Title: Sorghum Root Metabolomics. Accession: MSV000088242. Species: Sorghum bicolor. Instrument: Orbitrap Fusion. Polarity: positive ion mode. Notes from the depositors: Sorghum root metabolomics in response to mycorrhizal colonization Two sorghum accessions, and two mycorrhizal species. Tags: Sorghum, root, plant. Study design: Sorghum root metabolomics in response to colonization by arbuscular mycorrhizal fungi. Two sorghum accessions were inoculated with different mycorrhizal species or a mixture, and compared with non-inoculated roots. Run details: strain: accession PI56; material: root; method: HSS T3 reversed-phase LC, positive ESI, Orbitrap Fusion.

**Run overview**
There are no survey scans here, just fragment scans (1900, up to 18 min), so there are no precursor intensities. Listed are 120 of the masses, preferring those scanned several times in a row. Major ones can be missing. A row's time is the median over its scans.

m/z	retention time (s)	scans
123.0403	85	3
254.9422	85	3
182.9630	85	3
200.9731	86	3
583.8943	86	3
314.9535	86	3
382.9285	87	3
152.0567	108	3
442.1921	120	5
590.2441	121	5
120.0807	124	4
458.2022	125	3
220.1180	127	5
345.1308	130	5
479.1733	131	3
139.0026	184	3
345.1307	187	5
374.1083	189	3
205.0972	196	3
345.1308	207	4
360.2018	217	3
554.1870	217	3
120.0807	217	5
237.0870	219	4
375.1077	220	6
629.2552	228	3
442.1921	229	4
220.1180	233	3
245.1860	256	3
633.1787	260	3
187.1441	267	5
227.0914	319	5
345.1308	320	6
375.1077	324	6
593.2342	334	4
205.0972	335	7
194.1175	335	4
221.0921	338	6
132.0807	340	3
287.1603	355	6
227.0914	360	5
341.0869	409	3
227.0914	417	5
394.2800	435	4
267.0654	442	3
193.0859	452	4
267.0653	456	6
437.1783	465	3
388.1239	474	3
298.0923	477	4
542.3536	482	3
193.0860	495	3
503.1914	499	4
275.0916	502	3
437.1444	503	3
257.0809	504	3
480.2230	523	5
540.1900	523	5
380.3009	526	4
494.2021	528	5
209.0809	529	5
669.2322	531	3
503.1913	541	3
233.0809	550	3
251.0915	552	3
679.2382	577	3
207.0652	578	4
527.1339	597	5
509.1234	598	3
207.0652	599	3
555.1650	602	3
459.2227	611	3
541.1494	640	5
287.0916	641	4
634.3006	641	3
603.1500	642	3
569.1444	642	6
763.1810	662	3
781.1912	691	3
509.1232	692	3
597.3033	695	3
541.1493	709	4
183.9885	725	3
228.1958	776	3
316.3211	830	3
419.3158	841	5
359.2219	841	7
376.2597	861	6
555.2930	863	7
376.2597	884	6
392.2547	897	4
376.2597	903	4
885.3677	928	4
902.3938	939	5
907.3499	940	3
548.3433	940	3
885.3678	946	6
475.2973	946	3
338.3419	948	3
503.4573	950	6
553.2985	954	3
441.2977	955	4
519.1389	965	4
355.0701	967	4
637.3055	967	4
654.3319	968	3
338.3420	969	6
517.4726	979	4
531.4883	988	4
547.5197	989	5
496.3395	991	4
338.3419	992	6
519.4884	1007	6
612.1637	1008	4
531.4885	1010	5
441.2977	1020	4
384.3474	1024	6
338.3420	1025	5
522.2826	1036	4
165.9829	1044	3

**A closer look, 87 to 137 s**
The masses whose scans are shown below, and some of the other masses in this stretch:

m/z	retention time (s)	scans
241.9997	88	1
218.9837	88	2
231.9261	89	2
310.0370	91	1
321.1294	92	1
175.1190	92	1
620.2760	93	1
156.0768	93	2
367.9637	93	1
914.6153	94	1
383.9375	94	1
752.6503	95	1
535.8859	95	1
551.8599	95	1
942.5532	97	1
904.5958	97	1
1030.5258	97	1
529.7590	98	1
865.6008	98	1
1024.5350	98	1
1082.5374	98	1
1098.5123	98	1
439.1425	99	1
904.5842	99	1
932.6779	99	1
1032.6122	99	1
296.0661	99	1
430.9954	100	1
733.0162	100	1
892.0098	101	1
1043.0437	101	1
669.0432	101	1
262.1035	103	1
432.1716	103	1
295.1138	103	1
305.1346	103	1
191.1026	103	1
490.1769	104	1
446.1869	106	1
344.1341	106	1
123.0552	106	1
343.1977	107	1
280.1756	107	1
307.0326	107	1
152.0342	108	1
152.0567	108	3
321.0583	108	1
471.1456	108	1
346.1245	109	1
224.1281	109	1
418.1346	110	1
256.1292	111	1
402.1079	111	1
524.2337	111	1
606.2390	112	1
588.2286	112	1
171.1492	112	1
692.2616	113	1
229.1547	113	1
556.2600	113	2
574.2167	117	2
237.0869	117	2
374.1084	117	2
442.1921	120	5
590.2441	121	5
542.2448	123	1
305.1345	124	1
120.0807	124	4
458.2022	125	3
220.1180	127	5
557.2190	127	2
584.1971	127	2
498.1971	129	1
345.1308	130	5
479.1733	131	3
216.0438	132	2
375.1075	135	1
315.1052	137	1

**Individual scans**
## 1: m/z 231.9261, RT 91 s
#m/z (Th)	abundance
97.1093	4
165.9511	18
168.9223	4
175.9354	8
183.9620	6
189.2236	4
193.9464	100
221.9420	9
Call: Reads as inorganic or metal-containing ion.

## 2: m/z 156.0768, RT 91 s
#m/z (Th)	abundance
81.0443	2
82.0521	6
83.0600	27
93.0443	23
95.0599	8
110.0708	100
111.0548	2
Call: Level 2: histidine | C6H9N3O2 | [M+H]+ | NC(Cc1cnc[nH]1)C(=O)O.
Peaks: 83.0600 = C4H7N2+ from *Cc1cnc[nH]1 | 93.0443 = C5H5N2+ (loss of CH5NO2) | 95.0599 = C5H7N2+ (loss of CH3NO2) | 110.0708 = C5H8N3+ histidine immonium

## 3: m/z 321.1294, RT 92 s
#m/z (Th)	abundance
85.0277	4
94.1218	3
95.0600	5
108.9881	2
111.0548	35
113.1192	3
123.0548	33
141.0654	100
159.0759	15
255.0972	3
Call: Likely formula C12H20N2O8 ([M+H]+, ion C12H21N2O8+).
Peaks: 95.0600 = C5H7N2+ | 111.0548 = C5H7N2O+ | 123.0548 = C6H7N2O+ | 141.0654 = C6H9N2O2+ | 159.0759 = C6H11N2O3+

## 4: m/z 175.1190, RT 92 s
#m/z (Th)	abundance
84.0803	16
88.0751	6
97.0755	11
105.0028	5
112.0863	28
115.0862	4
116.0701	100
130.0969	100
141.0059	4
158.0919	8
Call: [M+H]+ of C6H14N4O2: Arginine, NC(N)=NCCCC(N)C(=O)O. Class: Carboxylic acids and derivatives.
Peaks: 84.0803 = C5H10N+ (loss of CH5N3O2) | 88.0751 = C4H10NO+ (loss of C2H5N3O) | 97.0755 = C5H9N2+ (loss of CH6N2O2) | 112.0863 = C5H10N3+ (loss of CH5NO2) | 115.0862 = C5H11N2O+ (loss of CH4N2O) | 116.0701 = C5H10NO2+ from *CCCC(N)C(=O)O | 130.0969 = C5H12N3O+ (loss of CH3NO) | 158.0919 = C6H12N3O2+ (loss of NH3)
Candidates for C6H14N4O2 [M+H]+, with the chance of each: Arginine, NC(N)=NCCCC(N)C(=O)O, p=0.91 | other, p=0.09

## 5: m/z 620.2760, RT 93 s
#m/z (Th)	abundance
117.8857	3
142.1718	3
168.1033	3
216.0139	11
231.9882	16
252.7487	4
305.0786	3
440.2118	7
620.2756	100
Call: Mass differences fit C6H12O6 to 440.2118. Tentative formulas, best first: C23H53NNaO10P2S+, score 0.81. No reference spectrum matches.

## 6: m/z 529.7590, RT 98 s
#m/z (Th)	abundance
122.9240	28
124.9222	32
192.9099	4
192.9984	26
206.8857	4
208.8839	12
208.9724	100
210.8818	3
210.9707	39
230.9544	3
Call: Reads as inorganic or metal-containing ion.

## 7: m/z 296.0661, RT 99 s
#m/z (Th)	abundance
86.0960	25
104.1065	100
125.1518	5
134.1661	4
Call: [M+K]+ of C8H20NO6P; best candidate, uncertain: Glycero-3-phosphocholine, C[N+](C)(C)CCOP(=O)([O-])OCC(O)CO.
Peaks: 86.0960 = C5H12N+ | 104.1065 = C5H14NO+
Candidates for C8H20NO6P [M+K]+, with the chance of each: Glycero-3-phosphocholine, C[N+](C)(C)CCOP(=O)([O-])OCC(O)CO, p=0.63 | other, p=0.37

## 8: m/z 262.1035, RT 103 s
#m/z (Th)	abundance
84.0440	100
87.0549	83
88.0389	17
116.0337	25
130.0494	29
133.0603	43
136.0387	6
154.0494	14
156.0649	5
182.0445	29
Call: [M+H]+ of C9H15N3O6; best candidate, uncertain: gamma-Glutamylasparagine, NC(=O)CC(NC(=O)CCC(N)C(=O)O)C(=O)O. Class: Carboxylic acids and derivatives.
Peaks: 84.0440 = C4H6NO+ | 87.0549 = C3H7N2O+ | 88.0389 = C3H6NO2+ | 116.0337 = C4H6NO3+ | 130.0494 = C5H8NO3+ | 133.0603 = C4H9N2O3+ | 136.0387 = C7H6NO2+ | 154.0494 = C7H8NO3+ | 156.0649 = C7H10NO3+ | 182.0445 = C8H8NO4+
Candidates for C9H15N3O6 [M+H]+, with the chance of each: gamma-Glutamylasparagine, NC(=O)CC(NC(=O)CCC(N)C(=O)O)C(=O)O, p=0.69 | glu-asn, NC(=O)CC(NC(=O)C(N)CCC(=O)O)C(=O)O, p=0.03 | other, p=0.28

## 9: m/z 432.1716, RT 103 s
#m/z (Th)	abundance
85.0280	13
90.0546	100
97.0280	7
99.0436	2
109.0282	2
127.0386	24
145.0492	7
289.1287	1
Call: Best ion formula, uncertain: C15H30NO13+. This ion alone may not settle the call.
Peaks: 85.0280 = C4H5O2+ | 90.0546 = C3H8NO2+ | 97.0280 = C5H5O2+ | 127.0386 = C6H7O3+ | 145.0492 = C6H9O4+

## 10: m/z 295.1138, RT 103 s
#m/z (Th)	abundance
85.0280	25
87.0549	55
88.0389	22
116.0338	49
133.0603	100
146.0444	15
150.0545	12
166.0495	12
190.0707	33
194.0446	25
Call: Likely formula C10H18N2O8 ([M+H]+, ion C10H19N2O8+). Class: Carboxylic acids and derivatives.
Peaks: 85.0280 = C4H5O2+ | 87.0549 = C3H7N2O+ | 88.0389 = C3H6NO2+ | 116.0338 = C4H6NO3+ | 133.0603 = C4H9N2O3+ | 146.0444 = C5H8NO4+ | 150.0545 = C8H8NO2+ | 166.0495 = C8H8NO3+ | 190.0707 = C7H12NO5+ | 194.0446 = C9H8NO4+
Candidates for C10H18N2O8 [M+H]+, with the chance of each: NC(=O)CC(NC1OC(CO)C(O)C(O)C1O)C(=O)O, p=0.14 | other, p=0.86

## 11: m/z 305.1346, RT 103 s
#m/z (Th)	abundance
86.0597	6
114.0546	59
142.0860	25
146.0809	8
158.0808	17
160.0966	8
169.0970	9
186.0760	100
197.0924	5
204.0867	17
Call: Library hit: Deoxymugineic acid (DMA); C12H20N2O7; [M+H]+; O=C(O)C(O)CCNC(CCN1CCC1C(=O)O)C(=O)O. Class: Organic acids and derivatives > Carboxylic acids and derivatives.
Peaks: 86.0597 = C4H8NO+ | 114.0546 = C5H8NO2+ from *CN1CCC1C(=O)O | 142.0860 = C7H12NO2+ | 146.0809 = C6H12NO3+ | 158.0808 = C7H12NO3+ | 160.0966 = C7H14NO3+ | 169.0970 = C8H13N2O2+ | 186.0760 = C8H12NO4+ from *C(CCN1CCC1C(=O)O)C(=O)O | 197.0924 = C9H13N2O3+ | 204.0867 = C8H14NO5+ from *CCC(NCCC(O)C(=O)O)C(=O)O

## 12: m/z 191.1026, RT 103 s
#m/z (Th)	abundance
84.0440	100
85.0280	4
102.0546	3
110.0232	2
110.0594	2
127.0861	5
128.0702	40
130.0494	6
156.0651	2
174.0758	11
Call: Likely formula C7H14N2O4 ([M+H]+, ion C7H15N2O4+). Class: Carboxylic acids and derivatives.
Peaks: 84.0440 = C4H6NO+ | 127.0861 = C6H11N2O+ (loss of CH2O2 + H2O) | 128.0702 = C6H10NO2+ (loss of CH5NO2) | 130.0494 = C5H8NO3+ (loss of C2H7NO) | 174.0758 = C7H12NO4+ (loss of NH3)
Candidates for C7H14N2O4 [M+H]+, with the chance of each: n5-(2-hydroxyethyl)-l-glutamine, NC(CCC(=O)NCCO)C(=O)O, p=0.41 | other, p=0.59

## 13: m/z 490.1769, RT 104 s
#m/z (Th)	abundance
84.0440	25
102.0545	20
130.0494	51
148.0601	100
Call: Probably not a sample metabolite as such: magnesium adduct ion, MgC17H30N4O11+.

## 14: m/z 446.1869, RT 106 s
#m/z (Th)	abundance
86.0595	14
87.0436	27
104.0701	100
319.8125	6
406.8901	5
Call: Low-mass fragments fit 104.0701 C4H10NO2+, 87.0436 C4H7O2+, 86.0595 C4H8NO+. Tentative formulas, best first: C16H32NO13+, score 0.76. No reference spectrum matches.

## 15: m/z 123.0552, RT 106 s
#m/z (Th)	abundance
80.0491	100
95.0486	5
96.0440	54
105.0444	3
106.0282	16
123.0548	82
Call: Likely Nicotinamide, NC(=O)c1cccnc1 (C6H6N2O, [M+H]+). Class: Pyridines and derivatives.
Peaks: 80.0491 = C5H6N+ (loss of HNCO) | 96.0440 = C5H6NO+ (loss of HCN) | 106.0282 = C6H4NO+ (loss of NH3) | 123.0548 = C6H7N2O+ precursor
Candidates for C6H6N2O [M+H]+, with the chance of each: Nicotinamide, NC(=O)c1cccnc1, p=0.88 | other, p=0.12

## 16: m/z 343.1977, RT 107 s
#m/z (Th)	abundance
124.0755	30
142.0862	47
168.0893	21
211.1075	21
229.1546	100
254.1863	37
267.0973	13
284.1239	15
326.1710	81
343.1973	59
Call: Ion formula C15H27N4O5+; adduct and structure open.
Peaks: 124.0755 = C7H10NO+ | 142.0862 = C7H12NO2+ | 168.0893 = C8H12N2O2+• | 211.1075 = C10H15N2O3+ | 229.1546 = C11H21N2O3+ | 254.1863 = C13H24N3O2+ (loss of C2H3NO3) | 284.1239 = C12H18N3O5+ (loss of C3H9N) | 326.1710 = C15H24N3O5+ (loss of NH3) | 343.1973 = C15H27N4O5+ precursor

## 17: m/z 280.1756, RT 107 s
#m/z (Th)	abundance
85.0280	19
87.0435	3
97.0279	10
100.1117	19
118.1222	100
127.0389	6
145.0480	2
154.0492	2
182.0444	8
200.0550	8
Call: Ion formula C12H26NO6+; adduct and structure open.
Peaks: 85.0280 = C4H5O2+ | 97.0279 = C5H5O2+ | 100.1117 = C6H14N+ | 118.1222 = C6H16NO+ | 127.0389 = C6H7O3+

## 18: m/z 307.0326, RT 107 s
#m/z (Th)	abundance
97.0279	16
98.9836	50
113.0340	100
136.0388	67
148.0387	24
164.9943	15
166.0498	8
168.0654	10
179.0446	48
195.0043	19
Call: Likely formula C9H11N2O8P ([M+H]+, ion C9H12N2O8P+).
Peaks: 97.0279 = C5H5O2+ | 98.9836 = H4O4P+ | 113.0340 = C4H5N2O2+ | 136.0388 = C7H6NO2+ | 148.0387 = C8H6NO2+ | 164.9943 = C4H6O5P+ | 166.0498 = C8H8NO3+ | 168.0654 = C8H10NO3+ | 179.0446 = C8H7N2O3+ | 195.0043 = C5H8O6P+
Candidates for C9H11N2O8P [M+H]+, with the chance of each: O=C1CC2OCC3OC(C4OP(=O)(O)OC34)N2C(=O)N1, p=0.11 | O=c1ccn2c(n1)OC1C(OP(=O)(O)O)C(CO)OC12 (in silico), p=0.04 | other, p=0.85

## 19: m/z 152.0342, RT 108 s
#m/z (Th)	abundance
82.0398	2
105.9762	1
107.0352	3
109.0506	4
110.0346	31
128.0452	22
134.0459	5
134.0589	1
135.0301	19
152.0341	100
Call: Low-mass fragments fit 135.0301 C5H3N4O+, 110.0346 C4H4N3O+, 107.0352 C4H3N4+, 82.0398 C3H4N3+. No formula scored well. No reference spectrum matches.

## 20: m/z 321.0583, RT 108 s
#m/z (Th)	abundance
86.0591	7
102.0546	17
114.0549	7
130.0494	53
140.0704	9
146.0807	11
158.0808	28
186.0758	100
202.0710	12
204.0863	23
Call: Low-mass fragments fit 158.0808 C7H12NO3+, 146.0807 C6H12NO3+, 140.0704 C7H10NO2+, 130.0494 C5H8NO3+, 114.0549 C5H8NO2+, 102.0546 C4H8NO2+. Tentative formulas, best first: C11H17N2O5S2+, score 0.09. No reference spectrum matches.

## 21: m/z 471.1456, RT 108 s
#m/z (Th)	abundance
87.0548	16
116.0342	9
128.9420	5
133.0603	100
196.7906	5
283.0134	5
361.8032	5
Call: Tentative formulas, best first: C16H27N2O14+, score 0.76. If right, neutral C16H26N2O14, [M+H]+. If C16H27N2O14+: peaks explained: 133.0603 C4H9N2O3+, 116.0342 C4H6NO3+, 87.0548 C3H7N2O+. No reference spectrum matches.

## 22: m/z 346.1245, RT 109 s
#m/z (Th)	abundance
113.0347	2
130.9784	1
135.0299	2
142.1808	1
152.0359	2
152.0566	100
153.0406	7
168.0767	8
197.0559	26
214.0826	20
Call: [M+H]+ of C13H19N3O8; best candidate, uncertain: 3-(3-amino-3-carboxypropyl)uridine, NC(CCn1c(=O)ccn(C2OC(CO)C(O)C2O)c1=O)C(=O)O.
Peaks: 152.0566 = C7H8N2O2+• | 168.0767 = C7H10N3O2+ | 197.0559 = C8H9N2O4+
Candidates for C13H19N3O8 [M+H]+, with the chance of each: 3-(3-amino-3-carboxypropyl)uridine, NC(CCn1c(=O)ccn(C2OC(CO)C(O)C2O)c1=O)C(=O)O, p=0.68 | other, p=0.32

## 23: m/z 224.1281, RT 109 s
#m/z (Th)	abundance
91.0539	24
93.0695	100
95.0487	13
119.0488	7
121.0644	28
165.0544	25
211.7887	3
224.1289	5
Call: Ion formula C12H18NO3+; adduct and structure open.
Peaks: 91.0539 = C7H7+ | 93.0695 = C7H9+ | 95.0487 = C6H7O+ | 119.0488 = C8H7O+ | 121.0644 = C8H9O+ | 165.0544 = C9H9O3+ (loss of C3H9N) | 224.1289 = C12H18NO3+ precursor
Candidates for C12H18NO3 [M]+, with the chance of each: tyrosine betaine, C[N+](C)(C)C(Cc1ccc(O)cc1)C(=O)O, p=0.10 | C[N+](C)(C)CC(OC(=O)O)c1ccccc1 (in silico), p=0.05 | other, p=0.85

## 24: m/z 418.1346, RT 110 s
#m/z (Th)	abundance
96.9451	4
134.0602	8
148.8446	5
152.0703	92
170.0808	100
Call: Likely formula C17H23NO11 ([M+H]+, ion C17H24NO11+).
Peaks: 134.0602 = C8H8NO+ | 152.0703 = C8H10NO2+ | 170.0808 = C8H12NO3+
Candidates for C17H23NO11 [M+H]+, with the chance of each: Cc1ncc(COC2OC(COC(=O)CC(=O)O)C(O)C(O)C2O)c(CO)c1O, p=0.48 | other, p=0.52

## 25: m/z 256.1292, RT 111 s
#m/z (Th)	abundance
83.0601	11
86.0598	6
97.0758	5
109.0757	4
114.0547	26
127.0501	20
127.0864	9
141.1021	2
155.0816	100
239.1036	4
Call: Ion formula C11H18N3O4+; adduct and structure open. Class: Carboxylic acids and derivatives.
Peaks: 83.0601 = C4H7N2+ | 86.0598 = C4H8NO+ | 97.0758 = C5H9N2+ | 109.0757 = C6H9N2+ | 114.0547 = C5H8NO2+ | 127.0501 = C5H7N2O2+ | 127.0864 = C6H11N2O+ | 155.0816 = C7H11N2O2+

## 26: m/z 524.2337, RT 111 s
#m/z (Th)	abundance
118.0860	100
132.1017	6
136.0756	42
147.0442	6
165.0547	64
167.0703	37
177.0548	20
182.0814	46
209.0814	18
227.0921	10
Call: Low-mass fragments fit 136.0756 C8H10NO+, 132.1017 C6H14NO2+, 118.0860 C5H12NO2+. Often a marker: 136.0756 (tyrosine immonium); isomers are possible. No formula scored well. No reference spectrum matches.

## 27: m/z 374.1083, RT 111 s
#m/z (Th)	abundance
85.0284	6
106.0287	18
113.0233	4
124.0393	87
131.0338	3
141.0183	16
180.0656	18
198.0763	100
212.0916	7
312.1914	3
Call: Likely formula C15H19NO10 ([M+H]+, ion C15H20NO10+). Class: Organooxygen compounds.
Peaks: 85.0284 = C4H5O2+ | 106.0287 = C6H4NO+ | 113.0233 = C5H5O3+ | 124.0393 = C6H6NO2+ | 141.0183 = C6H5O4+ | 180.0656 = C9H10NO3+ | 198.0763 = C9H12NO4+ | 212.0916 = C10H14NO4+
Candidates for C15H19NO10 [M+H]+, with the chance of each: O=C(OCC(O)COC1OC(C(=O)O)C(O)C(O)C1O)c1cccnc1 (in silico), p=0.15 | O=C(OCC(CO)OC1OC(C(=O)O)C(O)C(O)C1O)c1cccnc1 (in silico), p=0.06 | other, p=0.79

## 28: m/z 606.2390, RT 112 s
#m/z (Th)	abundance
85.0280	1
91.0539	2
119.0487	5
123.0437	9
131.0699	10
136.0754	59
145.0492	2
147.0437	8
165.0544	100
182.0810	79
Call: Best ion formula, uncertain: C26H40NO15+.
Peaks: 119.0487 = C8H7O+ | 123.0437 = C7H7O2+ | 131.0699 = C6H11O3+ | 136.0754 = C8H10NO+ | 147.0437 = C9H7O2+ | 165.0544 = C9H9O3+ | 182.0810 = C9H12NO3+

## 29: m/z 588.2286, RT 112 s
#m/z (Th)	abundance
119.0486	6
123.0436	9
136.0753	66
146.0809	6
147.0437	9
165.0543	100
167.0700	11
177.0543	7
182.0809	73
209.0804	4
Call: Best ion formula, uncertain: C26H38NO14+. This ion alone may not settle the call.
Peaks: 119.0486 = C8H7O+ | 123.0436 = C7H7O2+ | 136.0753 = C8H10NO+ | 146.0809 = C6H12NO3+ | 147.0437 = C9H7O2+ | 165.0543 = C9H9O3+ | 167.0700 = C9H11O3+ | 177.0543 = C10H9O3+ | 182.0809 = C9H12NO3+

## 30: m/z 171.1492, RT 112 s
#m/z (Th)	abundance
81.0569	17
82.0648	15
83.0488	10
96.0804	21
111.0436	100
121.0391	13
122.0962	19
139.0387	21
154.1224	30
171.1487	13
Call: Best ion formula, uncertain: C9H19N2O+. This ion alone may not settle the call. Some main peaks are unassigned, so the spectrum may be mixed.

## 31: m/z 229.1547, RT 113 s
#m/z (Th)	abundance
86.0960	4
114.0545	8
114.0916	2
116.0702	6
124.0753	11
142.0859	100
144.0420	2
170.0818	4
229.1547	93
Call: Ion formula C11H21N2O3+; adduct and structure open.
Peaks: 86.0960 = C5H12N+ | 114.0545 = C5H8NO2+ | 116.0702 = C5H10NO2+ | 124.0753 = C7H10NO+ | 142.0859 = C7H12NO2+ (loss of C4H9NO) | 229.1547 = C11H21N2O3+ precursor
Candidates, with the chance of each: Tmap, CC(C(=O)N1CCCC1C(=O)[O-])[N+](C)(C)C as [M]+, p=0.39 | C[N+](C)(C)CCC(=O)N1CCCC1C(=O)O as [M]+ (in silico), p=0.03 | other, p=0.58

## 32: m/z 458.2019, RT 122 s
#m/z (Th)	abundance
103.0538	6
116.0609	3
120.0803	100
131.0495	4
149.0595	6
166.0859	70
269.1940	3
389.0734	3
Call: Best ion formula, uncertain: C21H32NO10+.
Peaks: 103.0538 = C8H7+ | 120.0803 = C8H10N+ | 149.0595 = C9H9O2+ | 166.0859 = C9H12NO2+

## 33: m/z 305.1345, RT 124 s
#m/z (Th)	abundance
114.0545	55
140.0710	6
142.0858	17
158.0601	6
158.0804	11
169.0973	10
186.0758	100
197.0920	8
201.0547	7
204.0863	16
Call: Tentative: Deoxymugineic acid (DMA) (C12H20N2O7, [M+H]+), O=C(O)C(O)CCNC(CCN1CCC1C(=O)O)C(=O)O, or a close isomer. Class: Organic acids and derivatives / Carboxylic acids and derivatives.
Peaks: 114.0545 = C5H8NO2+ | 140.0710 = C7H10NO2+ | 142.0858 = C7H12NO2+ | 158.0804 = C7H12NO3+ | 169.0973 = C8H13N2O2+ | 186.0758 = C8H12NO4+ | 197.0920 = C9H13N2O3+ | 204.0863 = C8H14NO5+

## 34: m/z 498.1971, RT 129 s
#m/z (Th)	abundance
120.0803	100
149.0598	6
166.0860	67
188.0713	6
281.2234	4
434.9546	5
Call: Ion formula C23H32NO11+; adduct and structure open.
Peaks: 120.0803 = C8H10N+ | 149.0598 = C9H9O2+ | 166.0860 = C9H12NO2+

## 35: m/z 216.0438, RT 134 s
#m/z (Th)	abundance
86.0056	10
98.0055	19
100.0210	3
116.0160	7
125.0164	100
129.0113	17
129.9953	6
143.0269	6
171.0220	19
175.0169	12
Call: Likely formula C7H9N3O3S ([M+H]+, ion C7H10N3O3S+).
Peaks: 86.0056 = C3H4NS+ | 98.0055 = C4H4NS+ | 116.0160 = C4H6NOS+ | 125.0164 = C5H5N2S+ (loss of C2H5NO3) | 129.0113 = C4H5N2OS+ (loss of C3H5NO2) | 129.9953 = C4H4NO2S+ (loss of C3H6N2O) | 143.0269 = C5H7N2OS+ (loss of C2H3NO2) | 171.0220 = C6H7N2O2S+ (loss of CH3NO) | 175.0169 = C5H7N2O3S+ (loss of C2H3N)
Candidates for C7H9N3O3S [M+H]+, with the chance of each: 2-(2-acetamido-1,3-thiazol-4-yl)-2-aminoacetic acid, CC(=O)Nc1nc(C(N)C(=O)O)cs1, p=0.06 | NC(=O)CNc1nc(CC(=O)O)cs1, p=0.06 | other, p=0.88

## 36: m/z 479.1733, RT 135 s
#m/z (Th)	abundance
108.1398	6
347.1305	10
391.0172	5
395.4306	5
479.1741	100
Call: Ion formula C18H32NaO13+; adduct and structure open. A better scan would help confirm this.

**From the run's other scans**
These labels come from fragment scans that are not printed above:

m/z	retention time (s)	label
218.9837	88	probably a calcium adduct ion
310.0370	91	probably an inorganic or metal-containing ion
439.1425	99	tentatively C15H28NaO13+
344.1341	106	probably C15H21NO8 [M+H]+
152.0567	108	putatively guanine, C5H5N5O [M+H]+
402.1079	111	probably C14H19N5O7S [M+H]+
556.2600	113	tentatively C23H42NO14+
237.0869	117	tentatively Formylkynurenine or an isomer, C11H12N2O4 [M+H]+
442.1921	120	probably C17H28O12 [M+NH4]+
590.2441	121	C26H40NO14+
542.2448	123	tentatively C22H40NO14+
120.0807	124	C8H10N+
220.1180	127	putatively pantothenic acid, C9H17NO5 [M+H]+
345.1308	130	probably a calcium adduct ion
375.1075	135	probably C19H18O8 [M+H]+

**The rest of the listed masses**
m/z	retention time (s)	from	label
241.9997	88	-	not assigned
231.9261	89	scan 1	probably an inorganic or metal-containing ion
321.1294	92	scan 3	probably C12H20N2O8 [M+H]+
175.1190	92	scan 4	Arginine, C6H14N4O2 [M+H]+
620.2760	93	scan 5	not assigned
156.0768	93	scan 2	putatively histidine, C6H9N3O2 [M+H]+
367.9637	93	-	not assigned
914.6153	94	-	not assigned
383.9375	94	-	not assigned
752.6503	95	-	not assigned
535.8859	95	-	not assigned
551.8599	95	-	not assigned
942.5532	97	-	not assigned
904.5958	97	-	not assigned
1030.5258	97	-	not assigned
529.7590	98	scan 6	probably an inorganic or metal-containing ion
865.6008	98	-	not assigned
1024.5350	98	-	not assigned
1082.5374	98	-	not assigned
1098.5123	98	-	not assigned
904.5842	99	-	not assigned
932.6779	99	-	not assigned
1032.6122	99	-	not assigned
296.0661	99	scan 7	tentatively Glycero-3-phosphocholine, C8H20NO6P [M+K]+
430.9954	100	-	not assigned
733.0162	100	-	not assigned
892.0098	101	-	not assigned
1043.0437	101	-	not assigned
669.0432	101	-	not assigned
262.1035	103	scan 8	tentatively gamma-Glutamylasparagine, C9H15N3O6 [M+H]+
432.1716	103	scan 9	tentatively C15H30NO13+
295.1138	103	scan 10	probably C10H18N2O8 [M+H]+
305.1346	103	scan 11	putatively Deoxymugineic acid (DMA), C12H20N2O7 [M+H]+
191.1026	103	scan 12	probably C7H14N2O4 [M+H]+
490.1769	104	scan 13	probably a magnesium adduct ion
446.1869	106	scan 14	not assigned
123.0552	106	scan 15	likely Nicotinamide, C6H6N2O [M+H]+
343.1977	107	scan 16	C15H27N4O5+
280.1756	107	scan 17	C12H26NO6+
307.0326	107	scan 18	probably C9H11N2O8P [M+H]+
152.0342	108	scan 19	not assigned
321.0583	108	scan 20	not assigned
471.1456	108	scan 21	not assigned
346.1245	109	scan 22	tentatively 3-(3-amino-3-carboxypropyl)uridine, C13H19N3O8 [M+H]+
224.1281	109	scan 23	C12H18NO3+
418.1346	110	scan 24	probably C17H23NO11 [M+H]+
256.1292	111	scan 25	C11H18N3O4+
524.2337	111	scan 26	not assigned
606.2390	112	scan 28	tentatively C26H40NO15+
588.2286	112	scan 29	tentatively C26H38NO14+
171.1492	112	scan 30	tentatively C9H19N2O+ (the spectrum may be mixed)
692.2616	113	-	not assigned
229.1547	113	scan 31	C11H21N2O3+
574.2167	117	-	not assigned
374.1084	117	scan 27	probably C15H19NO10 [M+H]+
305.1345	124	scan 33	tentatively Deoxymugineic acid (DMA) or an isomer, C12H20N2O7 [M+H]+
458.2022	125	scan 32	tentatively C21H32NO10+
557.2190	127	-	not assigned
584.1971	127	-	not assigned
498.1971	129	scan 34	C23H32NO11+
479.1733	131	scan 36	probably C18H32NaO13+
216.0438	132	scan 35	probably C7H9N3O3S [M+H]+
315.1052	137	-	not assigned